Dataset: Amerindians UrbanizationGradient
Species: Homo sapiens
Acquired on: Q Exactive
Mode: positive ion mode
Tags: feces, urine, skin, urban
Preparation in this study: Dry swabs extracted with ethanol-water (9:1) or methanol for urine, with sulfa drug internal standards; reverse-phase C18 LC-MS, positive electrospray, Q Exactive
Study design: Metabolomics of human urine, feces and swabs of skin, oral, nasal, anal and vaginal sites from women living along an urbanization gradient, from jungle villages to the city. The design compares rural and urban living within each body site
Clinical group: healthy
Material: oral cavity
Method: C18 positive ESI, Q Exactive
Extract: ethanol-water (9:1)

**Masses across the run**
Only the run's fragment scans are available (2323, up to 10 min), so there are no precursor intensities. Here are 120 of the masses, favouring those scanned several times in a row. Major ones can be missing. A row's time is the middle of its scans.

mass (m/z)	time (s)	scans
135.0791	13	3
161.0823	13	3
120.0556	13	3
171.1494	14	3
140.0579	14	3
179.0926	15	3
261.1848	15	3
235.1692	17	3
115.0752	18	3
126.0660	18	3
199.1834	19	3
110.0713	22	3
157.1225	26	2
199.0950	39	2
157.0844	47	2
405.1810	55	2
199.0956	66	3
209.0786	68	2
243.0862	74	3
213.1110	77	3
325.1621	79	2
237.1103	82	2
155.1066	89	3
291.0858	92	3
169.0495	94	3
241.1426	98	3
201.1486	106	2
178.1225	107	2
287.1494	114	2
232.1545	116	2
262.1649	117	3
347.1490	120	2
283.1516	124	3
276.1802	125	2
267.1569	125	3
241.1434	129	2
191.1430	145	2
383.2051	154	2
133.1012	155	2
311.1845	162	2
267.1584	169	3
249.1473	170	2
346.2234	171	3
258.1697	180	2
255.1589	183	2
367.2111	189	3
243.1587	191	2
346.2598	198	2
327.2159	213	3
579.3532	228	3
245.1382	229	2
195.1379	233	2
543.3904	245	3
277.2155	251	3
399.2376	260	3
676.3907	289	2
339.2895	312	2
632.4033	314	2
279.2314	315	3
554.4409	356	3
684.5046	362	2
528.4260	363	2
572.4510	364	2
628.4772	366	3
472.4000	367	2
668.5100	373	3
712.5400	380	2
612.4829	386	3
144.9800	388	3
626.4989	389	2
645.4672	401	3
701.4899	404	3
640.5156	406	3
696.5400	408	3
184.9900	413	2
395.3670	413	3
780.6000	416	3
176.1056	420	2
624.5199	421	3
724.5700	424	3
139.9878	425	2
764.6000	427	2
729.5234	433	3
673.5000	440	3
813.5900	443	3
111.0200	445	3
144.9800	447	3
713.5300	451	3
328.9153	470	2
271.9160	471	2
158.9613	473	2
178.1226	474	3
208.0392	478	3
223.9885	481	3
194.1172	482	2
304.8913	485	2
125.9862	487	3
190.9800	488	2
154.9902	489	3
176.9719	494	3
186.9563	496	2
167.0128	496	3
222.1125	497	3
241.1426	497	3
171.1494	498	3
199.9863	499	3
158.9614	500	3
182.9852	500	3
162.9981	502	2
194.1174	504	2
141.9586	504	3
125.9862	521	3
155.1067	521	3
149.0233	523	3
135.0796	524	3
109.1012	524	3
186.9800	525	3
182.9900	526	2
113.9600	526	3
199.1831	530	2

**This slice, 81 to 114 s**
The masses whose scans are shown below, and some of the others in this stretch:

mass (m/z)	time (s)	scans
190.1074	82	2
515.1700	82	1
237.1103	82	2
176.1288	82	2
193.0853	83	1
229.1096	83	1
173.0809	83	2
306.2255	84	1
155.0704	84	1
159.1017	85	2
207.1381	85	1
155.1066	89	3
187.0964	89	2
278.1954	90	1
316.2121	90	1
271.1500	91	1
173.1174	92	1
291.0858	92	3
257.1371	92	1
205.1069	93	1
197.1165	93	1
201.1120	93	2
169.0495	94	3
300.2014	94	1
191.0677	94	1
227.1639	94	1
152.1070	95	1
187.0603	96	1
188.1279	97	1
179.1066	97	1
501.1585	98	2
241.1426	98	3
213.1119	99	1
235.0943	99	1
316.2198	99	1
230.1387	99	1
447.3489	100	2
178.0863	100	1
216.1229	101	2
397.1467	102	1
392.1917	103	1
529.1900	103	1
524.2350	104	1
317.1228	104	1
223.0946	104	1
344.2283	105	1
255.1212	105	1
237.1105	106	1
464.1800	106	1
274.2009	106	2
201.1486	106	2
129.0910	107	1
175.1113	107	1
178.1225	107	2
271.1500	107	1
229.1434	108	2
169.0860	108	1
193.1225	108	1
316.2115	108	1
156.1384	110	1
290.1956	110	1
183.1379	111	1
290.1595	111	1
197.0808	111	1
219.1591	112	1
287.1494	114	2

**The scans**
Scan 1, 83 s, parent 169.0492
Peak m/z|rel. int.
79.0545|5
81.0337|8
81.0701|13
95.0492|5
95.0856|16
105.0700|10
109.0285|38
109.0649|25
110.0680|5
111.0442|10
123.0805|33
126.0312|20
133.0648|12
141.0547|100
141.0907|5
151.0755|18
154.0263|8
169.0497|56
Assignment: Ion C8H9O4+, likely [M+H]+ of C8H8O4; structure open.
Possible structures for C8H8O4 [M+H]+ (probability):
  2,6-Dimethoxyquinone, COC1=CC(=O)C=C(OC)C1=O (0.18)
  2,5-Dimethoxy-1,4-benzoquinone, COC1=CC(=O)C(OC)=CC1=O (0.14)
  4,5-dimethoxycyclohexa-3,5-diene-1,2-dione, COC1=CC(=O)C(=O)C=C1OC (0.05)
  3,5-dimethoxycyclohexa-3,5-diene-1,2-dione, COC1=CC(=O)C(=O)C(OC)=C1 (0.04)
  other (0.59)
Fragment ions:
  79.0545 C6H7+ (C2H2O4 lost)
  81.0337 C5H5O+ (C3H4O3 lost)
  81.0701 C6H9+ (C2O4 lost)
  95.0492 C6H7O+ (C2H2O3 lost)
  109.0285 C6H5O2+ (C2H4O2 lost)
  111.0442 C6H7O2+ (C2H2O2 lost)
  126.0312 C6H6O3+•
  141.0547 C7H9O3+ (CO lost)
  169.0497 precursor

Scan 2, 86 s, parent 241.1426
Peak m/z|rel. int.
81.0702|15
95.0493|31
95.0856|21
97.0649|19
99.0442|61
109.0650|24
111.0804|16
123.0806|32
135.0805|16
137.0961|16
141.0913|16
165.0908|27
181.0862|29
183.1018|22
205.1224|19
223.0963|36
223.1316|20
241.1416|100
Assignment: Precursor loses H2O to 223.1316, 2 H2O to 205.1224, C6H10O4 to 95.0856. Fragments with one fitting formula: 141.0913 C8H13O2+, 95.0856 C7H11+, 81.0702 C6H9+.

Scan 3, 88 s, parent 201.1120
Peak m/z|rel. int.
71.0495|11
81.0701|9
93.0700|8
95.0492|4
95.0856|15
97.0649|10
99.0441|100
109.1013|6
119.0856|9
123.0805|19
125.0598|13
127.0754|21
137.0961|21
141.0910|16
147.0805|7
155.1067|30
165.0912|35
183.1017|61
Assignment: The ion is C10H17O4+.
Fragment ions:
  71.0495 C4H7O+ (C6H10O3 lost)
  81.0701 C6H9+ (C4H8O4 lost)
  93.0700 C7H9+ (C3H8O4 lost)
  95.0492 C6H7O+ (C4H10O3 lost)
  95.0856 C7H11+ (C3H6O4 lost)
  97.0649 C6H9O+ (C4H8O3 lost)
  99.0441 C5H7O2+ (C5H10O2 lost)
  109.1013 C8H13+ (C2H4O4 lost)
  119.0856 C9H11+
  125.0598 C7H9O2+ (C3H8O2 lost)
  127.0754 C7H11O2+ (C3H6O2 lost)
  137.0961 C9H13O+ (CH2O2 + H2O lost)
  141.0910 C8H13O2+ (C2H4O2 lost)
  147.0805 C10H11O+ (3 H2O lost)
  155.1067 C9H15O2+ (CH2O2 lost)
  165.0912 C10H13O2+ (2 H2O lost)
  183.1017 C10H15O3+ (H2O lost)

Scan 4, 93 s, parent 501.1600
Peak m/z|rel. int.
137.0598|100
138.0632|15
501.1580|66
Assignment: Tentatively Kelampayoside A, COc1cc(OC2OC(COC3OCC(O)(CO)C3O)C(O)C(O)C2O)cc(OC)c1OC or a related isomer (C20H30O13, [M+Na]+).
Possible structures for C20H30O13 [M+Na]+ (probability):
  Kelampayoside A, COc1cc(OC2OC(COC3OCC(O)(CO)C3O)C(O)C(O)C2O)cc(OC)c1OC (0.10)
  COc1cc(OC2OC(COC3OCC(O)C(O)C3O)C(O)C(O)C2O)cc(OC)c1OC (0.05)
  other (0.85)
Fragment ions:
  137.0598 C8H9O2+
  501.1580 precursor

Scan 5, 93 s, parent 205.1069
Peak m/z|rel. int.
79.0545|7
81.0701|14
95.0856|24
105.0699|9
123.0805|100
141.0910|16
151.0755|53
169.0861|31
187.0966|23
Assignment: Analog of Hydroxysebacic acid (O=C(O)CCCCCCC(O)CC(=O)O); mass difference -14.0157, -CH2. Ion C9H17O5+, neutral C9H16O5. Likely change: one CH2 fewer (demethylated form or lower homolog). The formula is firmer than the structure.
Fragment ions:
  79.0545 C6H7+
  81.0701 C6H9+ (C3H8O5 lost)
  95.0856 C7H11+ (C2H6O5 lost)
  105.0699 C8H9+
  141.0910 C8H13O2+ (CH2O2 + H2O lost)
  151.0755 C9H11O2+ (3 H2O lost)
  169.0861 C9H13O3+ (2 H2O lost)
  187.0966 C9H15O4+ (H2O lost)

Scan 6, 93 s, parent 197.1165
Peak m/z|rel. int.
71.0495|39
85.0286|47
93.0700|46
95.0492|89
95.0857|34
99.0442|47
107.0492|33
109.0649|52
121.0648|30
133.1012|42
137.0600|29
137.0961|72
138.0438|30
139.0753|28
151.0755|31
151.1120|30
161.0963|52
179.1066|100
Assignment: Ion C11H17O3+, likely [M+H]+ of C11H16O3; structure open.
Fragment ions:
  71.0495 C4H7O+ (C7H10O2 lost)
  85.0286 C4H5O2+ (C7H12O lost)
  93.0700 C7H9+ (C4H8O3 lost)
  95.0492 C6H7O+ (C5H10O2 lost)
  95.0857 C7H11+ (C4H6O3 lost)
  99.0442 C5H7O2+ (C6H10O lost)
  107.0492 C7H7O+ (C4H10O2 lost)
  109.0649 C7H9O+ (C4H8O2 lost)
  121.0648 C8H9O+ (C3H8O2 lost)
  137.0600 C8H9O2+ (C3H8O lost)
  137.0961 C9H13O+ (C2H4O2 lost)
  139.0753 C8H11O2+ (C3H6O lost)
  151.0755 C9H11O2+ (C2H6O lost)
  151.1120 C10H15O+ (CH2O2 lost)
  161.0963 C11H13O+ (2 H2O lost)
  179.1066 C11H15O2+ (H2O lost)

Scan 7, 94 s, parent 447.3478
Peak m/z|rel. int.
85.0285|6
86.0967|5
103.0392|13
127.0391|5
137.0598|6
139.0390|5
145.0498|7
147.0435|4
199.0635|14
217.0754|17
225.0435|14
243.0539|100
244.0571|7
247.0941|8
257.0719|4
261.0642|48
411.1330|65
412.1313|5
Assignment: Fragments with one fitting formula: 103.0392 C4H7O3+, 85.0285 C4H5O2+.

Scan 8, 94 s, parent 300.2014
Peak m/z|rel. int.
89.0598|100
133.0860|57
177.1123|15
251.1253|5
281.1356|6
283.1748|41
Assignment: Hexaethylene glycol, OCCOCCOCCOCCOCCOCCO; C12H26O7, [M+NH4]+. No standard was run. Likely class: Organooxygen compounds.
Possible structures for C12H26O7 [M+NH4]+ (probability):
  Hexaethylene glycol, OCCOCCOCCOCCOCCOCCO (0.93)
  other (0.07)
Fragment ions:
  89.0598 C4H9O2+ (piece *CCOCCO)
  283.1748 C12H27O7+ (NH3 lost)

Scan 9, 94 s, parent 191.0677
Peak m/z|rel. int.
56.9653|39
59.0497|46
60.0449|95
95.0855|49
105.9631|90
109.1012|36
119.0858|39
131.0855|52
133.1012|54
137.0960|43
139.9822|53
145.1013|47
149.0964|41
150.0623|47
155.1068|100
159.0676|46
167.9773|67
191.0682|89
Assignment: Ion formula probably C9H12NaO3+. A better scan would help confirm this. Some main peaks are unassigned, so the spectrum may be mixed.

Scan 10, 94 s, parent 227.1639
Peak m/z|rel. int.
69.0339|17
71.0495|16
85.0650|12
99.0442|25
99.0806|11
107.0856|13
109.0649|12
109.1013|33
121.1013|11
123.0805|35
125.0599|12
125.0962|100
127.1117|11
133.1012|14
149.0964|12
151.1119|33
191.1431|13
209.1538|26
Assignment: The ion is C13H23O3+.
Fragment ions:
  69.0339 C4H5O+ (C9H18O2 lost)
  71.0495 C4H7O+ (C9H16O2 lost)
  85.0650 C5H9O+ (C8H14O2 lost)
  99.0442 C5H7O2+ (C8H16O lost)
  99.0806 C6H11O+ (C7H12O2 lost)
  107.0856 C8H11+ (C5H12O3 lost)
  109.0649 C7H9O+ (C6H14O2 lost)
  109.1013 C8H13+ (C5H10O3 lost)
  125.0599 C7H9O2+ (C6H14O lost)
  127.1117 C8H15O+ (C5H8O2 lost)
  151.1119 C10H15O+ (C3H8O2 lost)
  191.1431 C13H19O+ (2 H2O lost)
  209.1538 C13H21O2+ (H2O lost)

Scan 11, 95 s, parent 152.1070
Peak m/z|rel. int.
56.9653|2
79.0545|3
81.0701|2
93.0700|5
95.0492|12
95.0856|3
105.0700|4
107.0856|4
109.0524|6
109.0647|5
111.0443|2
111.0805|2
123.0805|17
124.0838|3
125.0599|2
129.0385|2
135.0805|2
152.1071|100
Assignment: Ion C9H14NO+, likely [M+H]+ of C9H13NO; structure open.
Fragment ions:
  79.0545 C6H7+ (C3H7NO lost)
  81.0701 C6H9+ (C3H5NO lost)
  93.0700 C7H9+ (C2H5NO lost)
  95.0492 C6H7O+ (C3H7N lost)
  95.0856 C7H11+ (C2H3NO lost)
  105.0700 C8H9+ (CH5NO lost)
  107.0856 C8H11+ (CH3NO lost)
  109.0524 C6H7NO+•
  109.0647 C7H9O+ (C2H5N lost)
  111.0805 C7H11O+ (C2H3N lost)
  152.1071 precursor

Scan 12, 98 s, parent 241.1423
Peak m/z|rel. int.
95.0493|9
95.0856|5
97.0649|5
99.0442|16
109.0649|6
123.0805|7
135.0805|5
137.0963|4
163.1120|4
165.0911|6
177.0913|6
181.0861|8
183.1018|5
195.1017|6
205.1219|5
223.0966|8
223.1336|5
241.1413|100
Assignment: Precursor loses 2 H2O to 205.1219, C2H6O to 195.1017, C6H10O4 to 95.0856. Candidate ion formulas, none certain: C13H21O4+ 0.77. If right, neutral C13H20O4, [M+H]+. If C13H21O4+: assigned product ions: 223.1336 C13H19O3+, 205.1219 C13H17O2+, 195.1017 C11H15O3+, 183.1018 C10H15O3+, 181.0861 C10H13O3+, 177.0913 C11H13O2+, 165.0911 C10H13O2+, 163.1120 C11H15O+, 137.0963 C9H13O+, 109.0649 C7H9O+, 99.0442 C5H7O2+, 97.0649 C6H9O+, 95.0856 C7H11+, 95.0493 C6H7O+.

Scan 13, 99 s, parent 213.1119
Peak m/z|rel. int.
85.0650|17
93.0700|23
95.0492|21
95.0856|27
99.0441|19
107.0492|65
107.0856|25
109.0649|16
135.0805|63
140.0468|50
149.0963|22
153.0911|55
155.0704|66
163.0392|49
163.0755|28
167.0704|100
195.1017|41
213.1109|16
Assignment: The ion is C11H17O4+. Likely class: Phenols. A better scan would help confirm this.
Fragment ions:
  85.0650 C5H9O+ (C6H8O3 lost)
  93.0700 C7H9+ (C4H8O4 lost)
  95.0492 C6H7O+ (C5H10O3 lost)
  95.0856 C7H11+ (C4H6O4 lost)
  99.0441 C5H7O2+ (C6H10O2 lost)
  107.0492 C7H7O+ (C4H10O3 lost)
  107.0856 C8H11+ (C3H6O4 lost)
  109.0649 C7H9O+ (C4H8O3 lost)
  140.0468 C7H8O3+•
  155.0704 C8H11O3+ (C3H6O lost)
  163.0755 C10H11O2+
  167.0704 C9H11O3+ (C2H6O lost)
  195.1017 C11H15O3+ (H2O lost)
  213.1109 precursor

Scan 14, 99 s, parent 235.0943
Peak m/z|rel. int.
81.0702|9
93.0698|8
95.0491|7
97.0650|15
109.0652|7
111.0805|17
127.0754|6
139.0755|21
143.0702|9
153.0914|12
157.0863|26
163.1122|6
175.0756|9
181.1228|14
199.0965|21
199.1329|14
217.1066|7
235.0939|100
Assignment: Ion formula probably C11H16NaO4+.
Fragment ions:
  81.0702 C6H9+ (C5H7NaO4 lost)
  93.0698 C7H9+ (C4H7NaO4 lost)
  95.0491 C6H7O+ (C5H9NaO3 lost)
  97.0650 C6H9O+ (C5H7NaO3 lost)
  109.0652 C7H9O+ (C4H7NaO3 lost)
  111.0805 C7H11O+ (C4H5NaO3 lost)
  127.0754 C7H11O2+ (C4H5NaO2 lost)
  139.0755 C8H11O2+ (C3H5NaO2 lost)
  143.0702 C7H11O3+ (C4H5NaO lost)
  157.0863 C8H13O3+ (C3H3NaO lost)
  175.0756 C11H11O2+
  199.0965 C10H15O4+ (CHNa lost)
  235.0939 precursor

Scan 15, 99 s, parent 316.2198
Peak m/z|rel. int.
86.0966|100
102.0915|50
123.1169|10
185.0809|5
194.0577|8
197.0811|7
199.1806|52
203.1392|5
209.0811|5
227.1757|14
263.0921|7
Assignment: Fragments with one fitting formula: 86.0966 C5H12N+. Commonly read as 86.0966 (leucine or isoleucine immonium), though other structures fit.

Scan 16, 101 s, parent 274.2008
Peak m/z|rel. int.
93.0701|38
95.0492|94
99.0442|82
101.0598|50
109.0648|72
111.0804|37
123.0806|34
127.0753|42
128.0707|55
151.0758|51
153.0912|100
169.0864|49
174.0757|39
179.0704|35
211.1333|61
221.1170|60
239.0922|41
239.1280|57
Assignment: Ion formula probably C14H28NO4+. A better scan would help confirm this.
Fragment ions:
  93.0701 C7H9+
  95.0492 C6H7O+
  99.0442 C5H7O2+ (C9H21NO2 lost)
  101.0598 C5H9O2+ (C9H19NO2 lost)
  109.0648 C7H9O+
  111.0804 C7H11O+ (C7H17NO3 lost)
  127.0753 C7H11O2+ (C7H17NO2 lost)
  128.0707 C6H10NO2+ (C8H18O2 lost)
  174.0757 C7H12NO4+ (C7H16 lost)
  211.1333 C12H19O3+

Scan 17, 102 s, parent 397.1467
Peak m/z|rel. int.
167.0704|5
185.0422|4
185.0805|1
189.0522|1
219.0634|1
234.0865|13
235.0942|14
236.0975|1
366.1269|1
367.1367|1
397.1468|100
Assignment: Tentatively Dihydrosyringin, COc1cc(CCCO)cc(OC)c1OC1OC(CO)C(O)C(O)C1O or a related isomer (C17H26O9, [M+Na]+).
Fragment ions:
  167.0704 C9H11O3+
  185.0422 C6H10NaO5+
  185.0805 C9H13O4+
  189.0522 C9H10NaO3+
  219.0634 C10H12NaO4+ (C7H14O5 lost)
  234.0865 C11H15NaO4+•
  235.0942 C11H16NaO4+ (C6H10O5 lost)
  367.1367 C16H24NaO8+ (CH2O lost)
  397.1468 precursor

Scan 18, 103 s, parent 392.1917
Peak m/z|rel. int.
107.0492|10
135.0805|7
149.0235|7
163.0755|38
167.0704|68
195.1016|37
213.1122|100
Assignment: Appears at about the same time as scan 17, and the two masses fit one molecule, C17H26O9, as [M+Na]+ there and [M+NH4]+ here. Tentatively Dihydrosyringin, COc1cc(CCCO)cc(OC)c1OC1OC(CO)C(O)C(O)C1O or a related isomer (C17H26O9, [M+NH4]+). Likely class: Organooxygen compounds.
Fragment ions:
  107.0492 C7H7O+
  149.0235 C8H5O3+
  163.0755 C10H11O2+
  167.0704 C9H11O3+
  195.1016 C11H15O3+ (C6H15NO6 lost)
  213.1122 C11H17O4+ (C6H13NO5 lost)

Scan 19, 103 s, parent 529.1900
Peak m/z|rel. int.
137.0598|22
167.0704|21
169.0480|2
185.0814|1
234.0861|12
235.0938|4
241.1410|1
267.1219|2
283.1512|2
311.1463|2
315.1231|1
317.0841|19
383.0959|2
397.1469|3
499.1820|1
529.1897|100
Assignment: Ion C22H34NaO13+, likely [M+Na]+ of C22H34O13; structure open. Likely class: Organooxygen compounds.
Fragment ions:
  137.0598 C8H9O2+
  167.0704 C9H11O3+
  169.0480 C6H10NaO4+
  185.0814 C9H13O4+
  234.0861 C11H15NaO4+•
  235.0938 C11H16NaO4+
  241.1410 C11H22NaO4+
  283.1512 C13H24NaO5+
  311.1463 C14H24NaO6+
  317.0841 C11H18NaO9+
  383.0959 C15H20NaO10+ (C7H14O3 lost)
  397.1469 C17H26NaO9+ (C5H8O4 lost)
  499.1820 C21H32NaO12+ (CH2O lost)
  529.1897 precursor

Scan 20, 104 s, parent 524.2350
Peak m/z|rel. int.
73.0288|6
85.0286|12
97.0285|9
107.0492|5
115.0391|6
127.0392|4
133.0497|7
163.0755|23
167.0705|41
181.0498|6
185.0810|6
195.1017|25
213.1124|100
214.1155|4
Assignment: Comes out with scan 19, and together they fit one molecule, C22H34O13, as [M+Na]+ there and [M+NH4]+ here. The ion is then C22H38NO13+.
Possible structures for C22H34O13 [M+NH4]+ (probability):
  COc1cc(CCCO)cc(OC)c1OC1OC(COC2OCC(O)C(O)C2O)C(O)C(O)C1O (in silico) (0.14)
  other (0.86)
Fragment ions:
  73.0288 C3H5O2+
  85.0286 C4H5O2+
  97.0285 C5H5O2+
  107.0492 C7H7O+
  115.0391 C5H7O3+
  127.0392 C6H7O3+
  133.0497 C5H9O4+
  163.0755 C10H11O2+
  167.0705 C9H11O3+
  181.0498 C9H9O4+
  185.0810 C9H13O4+
  195.1017 C11H15O3+
  213.1124 C11H17O4+

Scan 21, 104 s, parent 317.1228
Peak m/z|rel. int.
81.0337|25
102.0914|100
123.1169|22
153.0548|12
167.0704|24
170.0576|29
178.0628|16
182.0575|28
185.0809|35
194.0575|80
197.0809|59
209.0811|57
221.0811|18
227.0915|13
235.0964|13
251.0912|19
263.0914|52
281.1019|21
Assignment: Ion C14H21O8+, likely [M+H]+ of C14H20O8; structure open.
Fragment ions:
  81.0337 C5H5O+
  123.1169 C9H15+ (C5H6O8 lost)
  153.0548 C8H9O3+ (C6H12O5 lost)
  167.0704 C9H11O3+ (C5H10O5 lost)
  170.0576 C8H10O4+•
  178.0628 C10H10O3+•
  182.0575 C9H10O4+•
  185.0809 C9H13O4+ (C5H8O4 lost)
  194.0575 C10H10O4+•
  197.0809 C10H13O4+ (C4H8O4 lost)
  209.0811 C11H13O4+ (C3H8O4 lost)
  221.0811 C12H13O4+
  227.0915 C11H15O5+ (C3H6O3 lost)
  235.0964 C13H15O4+
  251.0912 C13H15O5+
  263.0914 C14H15O5+ (3 H2O lost)
  281.1019 C14H17O6+ (2 H2O lost)

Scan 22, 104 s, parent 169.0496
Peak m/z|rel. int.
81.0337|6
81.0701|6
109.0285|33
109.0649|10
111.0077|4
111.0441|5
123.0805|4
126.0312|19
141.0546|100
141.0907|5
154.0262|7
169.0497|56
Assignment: Ion C8H9O4+, likely [M+H]+ of C8H8O4; structure open.
Fragment ions:
  81.0337 C5H5O+ (C3H4O3 lost)
  81.0701 C6H9+ (C2O4 lost)
  109.0285 C6H5O2+ (C2H4O2 lost)
  111.0077 C5H3O3+ (C3H6O lost)
  111.0441 C6H7O2+ (C2H2O2 lost)
  126.0312 C6H6O3+•
  141.0546 C7H9O3+ (CO lost)
  169.0497 precursor

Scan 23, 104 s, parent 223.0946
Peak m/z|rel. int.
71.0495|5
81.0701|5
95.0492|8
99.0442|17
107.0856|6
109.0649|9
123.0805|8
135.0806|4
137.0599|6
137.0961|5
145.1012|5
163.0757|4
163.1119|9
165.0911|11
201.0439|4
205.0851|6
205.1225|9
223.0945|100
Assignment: Ion formula probably C10H16NaO4+.
Fragment ions:
  71.0495 C4H7O+ (C6H9NaO3 lost)
  81.0701 C6H9+ (C4H7NaO4 lost)
  95.0492 C6H7O+ (C4H9NaO3 lost)
  99.0442 C5H7O2+ (C5H9NaO2 lost)
  107.0856 C8H11+ (C2H5NaO4 lost)
  109.0649 C7H9O+ (C3H7NaO3 lost)
  137.0599 C8H9O2+
  137.0961 C9H13O+ (CH3NaO3 lost)
  163.0757 C10H11O2+
  165.0911 C10H13O2+
  223.0945 precursor

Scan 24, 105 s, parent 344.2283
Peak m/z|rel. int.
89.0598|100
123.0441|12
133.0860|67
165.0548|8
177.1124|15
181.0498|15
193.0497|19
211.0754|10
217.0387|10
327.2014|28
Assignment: Likely heptaethylene glycol, OCCOCCOCCOCCOCCOCCOCCO (C14H30O8, [M+NH4]+).
Possible structures for C14H30O8 [M+NH4]+ (probability):
  heptaethylene glycol, OCCOCCOCCOCCOCCOCCOCCO (0.80)
  other (0.20)
Fragment ions:
  89.0598 C4H9O2+ (piece *CCOCCO)
  123.0441 C7H7O2+
  165.0548 C9H9O3+
  177.1124 C8H17O4+ (piece *CCOCCOCCOCCO)
  327.2014 C14H31O8+ (NH3 lost)

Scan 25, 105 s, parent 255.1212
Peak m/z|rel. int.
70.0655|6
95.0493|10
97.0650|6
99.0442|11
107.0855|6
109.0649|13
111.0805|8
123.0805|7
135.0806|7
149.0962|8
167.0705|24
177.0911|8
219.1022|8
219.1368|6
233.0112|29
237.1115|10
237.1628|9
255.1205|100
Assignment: Precursor loses H2O to 237.1115. Fragments with one fitting formula: 107.0855 C8H11+, 70.0655 C4H8N+. Commonly read as 70.0655 (proline immonium), though other structures fit.

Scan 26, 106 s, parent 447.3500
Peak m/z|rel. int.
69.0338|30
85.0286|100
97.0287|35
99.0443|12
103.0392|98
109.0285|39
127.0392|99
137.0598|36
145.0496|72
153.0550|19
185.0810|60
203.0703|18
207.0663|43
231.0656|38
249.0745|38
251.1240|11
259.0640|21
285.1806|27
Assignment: Fragments with one fitting formula: 153.0550 C8H9O3+, 127.0392 C6H7O3+, 103.0392 C4H7O3+, 99.0443 C5H7O2+, 97.0287 C5H5O2+, 85.0286 C4H5O2+, 69.0338 C4H5O+. Candidate ion formulas, none certain: C25H51O4S+ 0.23.

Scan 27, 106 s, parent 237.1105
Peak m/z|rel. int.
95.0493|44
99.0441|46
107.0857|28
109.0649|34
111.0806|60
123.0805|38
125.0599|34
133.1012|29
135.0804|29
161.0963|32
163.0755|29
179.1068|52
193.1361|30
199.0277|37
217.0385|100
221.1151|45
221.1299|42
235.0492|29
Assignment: Ion formula probably C11H18NaO4+. Another ion of the same compound would help confirm this.
Fragment ions:
  95.0493 C6H7O+ (C5H11NaO3 lost)
  99.0441 C5H7O2+ (C6H11NaO2 lost)
  107.0857 C8H11+ (C3H7NaO4 lost)
  109.0649 C7H9O+ (C4H9NaO3 lost)
  111.0806 C7H11O+ (C4H7NaO3 lost)
  125.0599 C7H9O2+ (C4H9NaO2 lost)
  161.0963 C11H13O+
  163.0755 C10H11O2+
  179.1068 C11H15O2+

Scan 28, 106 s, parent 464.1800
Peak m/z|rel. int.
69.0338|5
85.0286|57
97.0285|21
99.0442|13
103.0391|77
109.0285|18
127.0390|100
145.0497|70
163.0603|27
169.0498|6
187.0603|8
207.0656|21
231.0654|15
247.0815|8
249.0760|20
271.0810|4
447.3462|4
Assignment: Tentatively COc1cc(OC2OC(COC(=O)CC(C)(O)CC(=O)O)C(O)C(O)C2O)ccc1O or a related isomer (C19H26O12, [M+NH4]+).
Possible structures for C19H26O12 [M+NH4]+ (probability):
  COc1cc(OC2OC(COC(=O)CC(C)(O)CC(=O)O)C(O)C(O)C2O)ccc1O (0.28)
  other (0.72)
Fragment ions:
  69.0338 C4H5O+
  85.0286 C4H5O2+
  97.0285 C5H5O2+
  99.0442 C5H7O2+
  103.0391 C4H7O3+
  109.0285 C6H5O2+
  127.0390 C6H7O3+
  145.0497 C6H9O4+
  163.0603 C6H11O5+
  169.0498 C8H9O4+
  187.0603 C8H11O5+
  207.0656 C11H11O4+
  231.0654 C13H11O4+
  247.0815 C10H15O7+
  249.0760 C13H13O5+
  271.0810 C12H15O7+ (C7H15NO5 lost)

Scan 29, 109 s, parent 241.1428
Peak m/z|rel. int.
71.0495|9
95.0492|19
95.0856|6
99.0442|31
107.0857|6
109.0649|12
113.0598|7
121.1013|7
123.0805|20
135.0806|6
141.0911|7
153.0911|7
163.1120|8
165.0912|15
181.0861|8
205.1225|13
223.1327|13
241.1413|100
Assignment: Precursor loses H2O to 223.1327, 2 H2O to 205.1225, C6H10O4 to 95.0856. Candidate ion formulas, none certain: C13H21O4+ 0.90. If right, neutral C13H20O4, [M+H]+. If C13H21O4+: assigned product ions: 223.1327 C13H19O3+, 205.1225 C13H17O2+, 181.0861 C10H13O3+, 165.0912 C10H13O2+, 163.1120 C11H15O+, 141.0911 C8H13O2+, 113.0598 C6H9O2+, 109.0649 C7H9O+, 107.0857 C8H11+, 99.0442 C5H7O2+, 95.0856 C7H11+, 95.0492 C6H7O+, 71.0495 C4H7O+. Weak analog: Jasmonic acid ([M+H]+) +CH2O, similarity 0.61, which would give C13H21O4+.

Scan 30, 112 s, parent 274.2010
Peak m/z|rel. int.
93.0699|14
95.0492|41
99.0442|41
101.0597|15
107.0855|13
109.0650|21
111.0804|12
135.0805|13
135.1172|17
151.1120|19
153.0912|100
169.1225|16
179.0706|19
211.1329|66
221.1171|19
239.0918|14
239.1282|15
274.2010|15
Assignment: Ion formula probably C14H28NO4+. A better scan would help confirm this.
Fragment ions:
  93.0699 C7H9+
  95.0492 C6H7O+
  99.0442 C5H7O2+ (C9H21NO2 lost)
  101.0597 C5H9O2+ (C9H19NO2 lost)
  107.0855 C8H11+
  109.0650 C7H9O+
  111.0804 C7H11O+ (C7H17NO3 lost)
  135.1172 C10H15+
  169.1225 C10H17O2+ (C4H11NO2 lost)
  211.1329 C12H19O3+
  274.2010 precursor

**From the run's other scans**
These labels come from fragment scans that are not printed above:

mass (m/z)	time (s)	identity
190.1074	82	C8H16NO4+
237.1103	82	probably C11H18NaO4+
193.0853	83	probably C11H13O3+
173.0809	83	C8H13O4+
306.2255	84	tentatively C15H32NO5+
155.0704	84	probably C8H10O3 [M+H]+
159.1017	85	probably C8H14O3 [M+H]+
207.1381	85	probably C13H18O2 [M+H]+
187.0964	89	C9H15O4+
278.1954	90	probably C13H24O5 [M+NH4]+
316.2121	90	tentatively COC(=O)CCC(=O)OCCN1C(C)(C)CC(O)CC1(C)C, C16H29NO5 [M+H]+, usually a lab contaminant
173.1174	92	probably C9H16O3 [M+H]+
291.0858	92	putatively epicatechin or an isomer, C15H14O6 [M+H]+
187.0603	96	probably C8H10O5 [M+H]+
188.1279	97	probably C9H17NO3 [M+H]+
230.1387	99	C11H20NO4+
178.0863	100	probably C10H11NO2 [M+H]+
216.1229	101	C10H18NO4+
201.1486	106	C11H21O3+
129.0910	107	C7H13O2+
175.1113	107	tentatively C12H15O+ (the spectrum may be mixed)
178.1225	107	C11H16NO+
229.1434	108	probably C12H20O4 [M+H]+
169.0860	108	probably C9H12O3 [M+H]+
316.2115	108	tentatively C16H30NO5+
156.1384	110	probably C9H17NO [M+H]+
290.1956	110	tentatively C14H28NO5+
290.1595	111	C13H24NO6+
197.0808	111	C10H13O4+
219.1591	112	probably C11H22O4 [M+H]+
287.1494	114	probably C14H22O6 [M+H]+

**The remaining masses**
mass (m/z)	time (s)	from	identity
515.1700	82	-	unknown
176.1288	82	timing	probably [M+NH4]+ of the molecule that gives 159.1017 (C8H14O3)
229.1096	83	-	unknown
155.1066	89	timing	probably [M+H-H2O]+ of the molecule that gives 173.1174 (C9H16O3)
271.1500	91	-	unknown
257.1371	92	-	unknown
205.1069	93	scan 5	C9H17O5+
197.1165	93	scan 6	probably C11H16O3 [M+H]+
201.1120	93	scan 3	C10H17O4+
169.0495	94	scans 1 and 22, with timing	probably [M+H-H2O]+ of the molecule that gives 187.0603 (C8H10O5)
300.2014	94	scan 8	Hexaethylene glycol, C12H26O7 [M+NH4]+, usually a lab contaminant
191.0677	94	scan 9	tentatively C9H12NaO3+ (the spectrum may be mixed)
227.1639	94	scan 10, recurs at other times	C13H23O3+ (perhaps background, or a peak's tail)
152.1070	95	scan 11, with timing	probably [M+H-2H2O]+ of the molecule that gives 188.1279 (C9H17NO3)
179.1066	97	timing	probably [M+H-H2O]+ of the molecule that gives 197.1165 (C11H16O3)
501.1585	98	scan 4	tentatively Kelampayoside A or an isomer, C20H30O13 [M+Na]+
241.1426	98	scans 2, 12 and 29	unknown
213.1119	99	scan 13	probably C11H17O4+
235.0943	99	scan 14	tentatively C11H16NaO4+
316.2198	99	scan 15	unknown
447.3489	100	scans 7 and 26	unknown
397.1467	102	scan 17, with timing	probably [M+Na]+ of the molecule that gives 392.1917 (tentatively Dihydrosyringin or an isomer)
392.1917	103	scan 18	tentatively Dihydrosyringin or an isomer, C17H26O9 [M+NH4]+
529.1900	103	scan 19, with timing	probably [M+Na]+ of the molecule that gives 524.2350 (C22H34O13)
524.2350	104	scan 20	probably C22H34O13 [M+NH4]+
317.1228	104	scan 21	probably C14H20O8 [M+H]+
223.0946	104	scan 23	tentatively C10H16NaO4+
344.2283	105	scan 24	likely heptaethylene glycol, C14H30O8 [M+NH4]+, usually a lab contaminant
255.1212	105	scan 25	unknown
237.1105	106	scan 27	tentatively C11H18NaO4+
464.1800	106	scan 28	tentatively COc1cc(OC2OC(COC(=O)CC(C)(O)CC(=O)O)C(O)C(O)C2O)ccc1O or an isomer, C19H26O12 [M+NH4]+
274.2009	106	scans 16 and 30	tentatively C14H28NO4+
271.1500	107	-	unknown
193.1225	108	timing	probably [M+H-2H2O]+ of the molecule that gives 229.1434 (C12H20O4)
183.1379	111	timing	probably [M+H-2H2O]+ of the molecule that gives 219.1591 (C11H22O4)

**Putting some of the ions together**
- At 85 s, 2 masses probably come from one molecule, C8H14O3: 159.1017 [M+H]+ and 176.1288 [M+NH4]+.
- At 92 s, 2 masses probably come from one molecule, C9H16O3: 173.1174 [M+H]+ and 155.1066 [M+H-H2O]+.
- At 93 s, 2 masses probably come from one molecule, C11H16O3: 197.1165 [M+H]+ and 179.1066 [M+H-H2O]+.
- At 96 s, 2 masses probably come from one molecule, C8H10O5: 187.0603 [M+H]+ and 169.0495 [M+H-H2O]+.
- At 97 s, 2 masses probably come from one molecule, C9H17NO3: 188.1279 [M+H]+ and 152.1070 [M+H-2H2O]+.
- At 103 s, 2 masses probably come from one molecule, tentatively Dihydrosyringin or an isomer (C17H26O9): 392.1917 [M+NH4]+ and 397.1467 [M+Na]+.
- At 104 s, 2 masses probably come from one molecule, C22H34O13: 524.2350 [M+NH4]+ and 529.1900 [M+Na]+.
- At 108 s, 2 masses probably come from one molecule, C12H20O4: 229.1434 [M+H]+ and 193.1225 [M+H-2H2O]+.
- At 112 s, 2 masses probably come from one molecule, C11H22O4: 219.1591 [M+H]+ and 183.1379 [M+H-2H2O]+.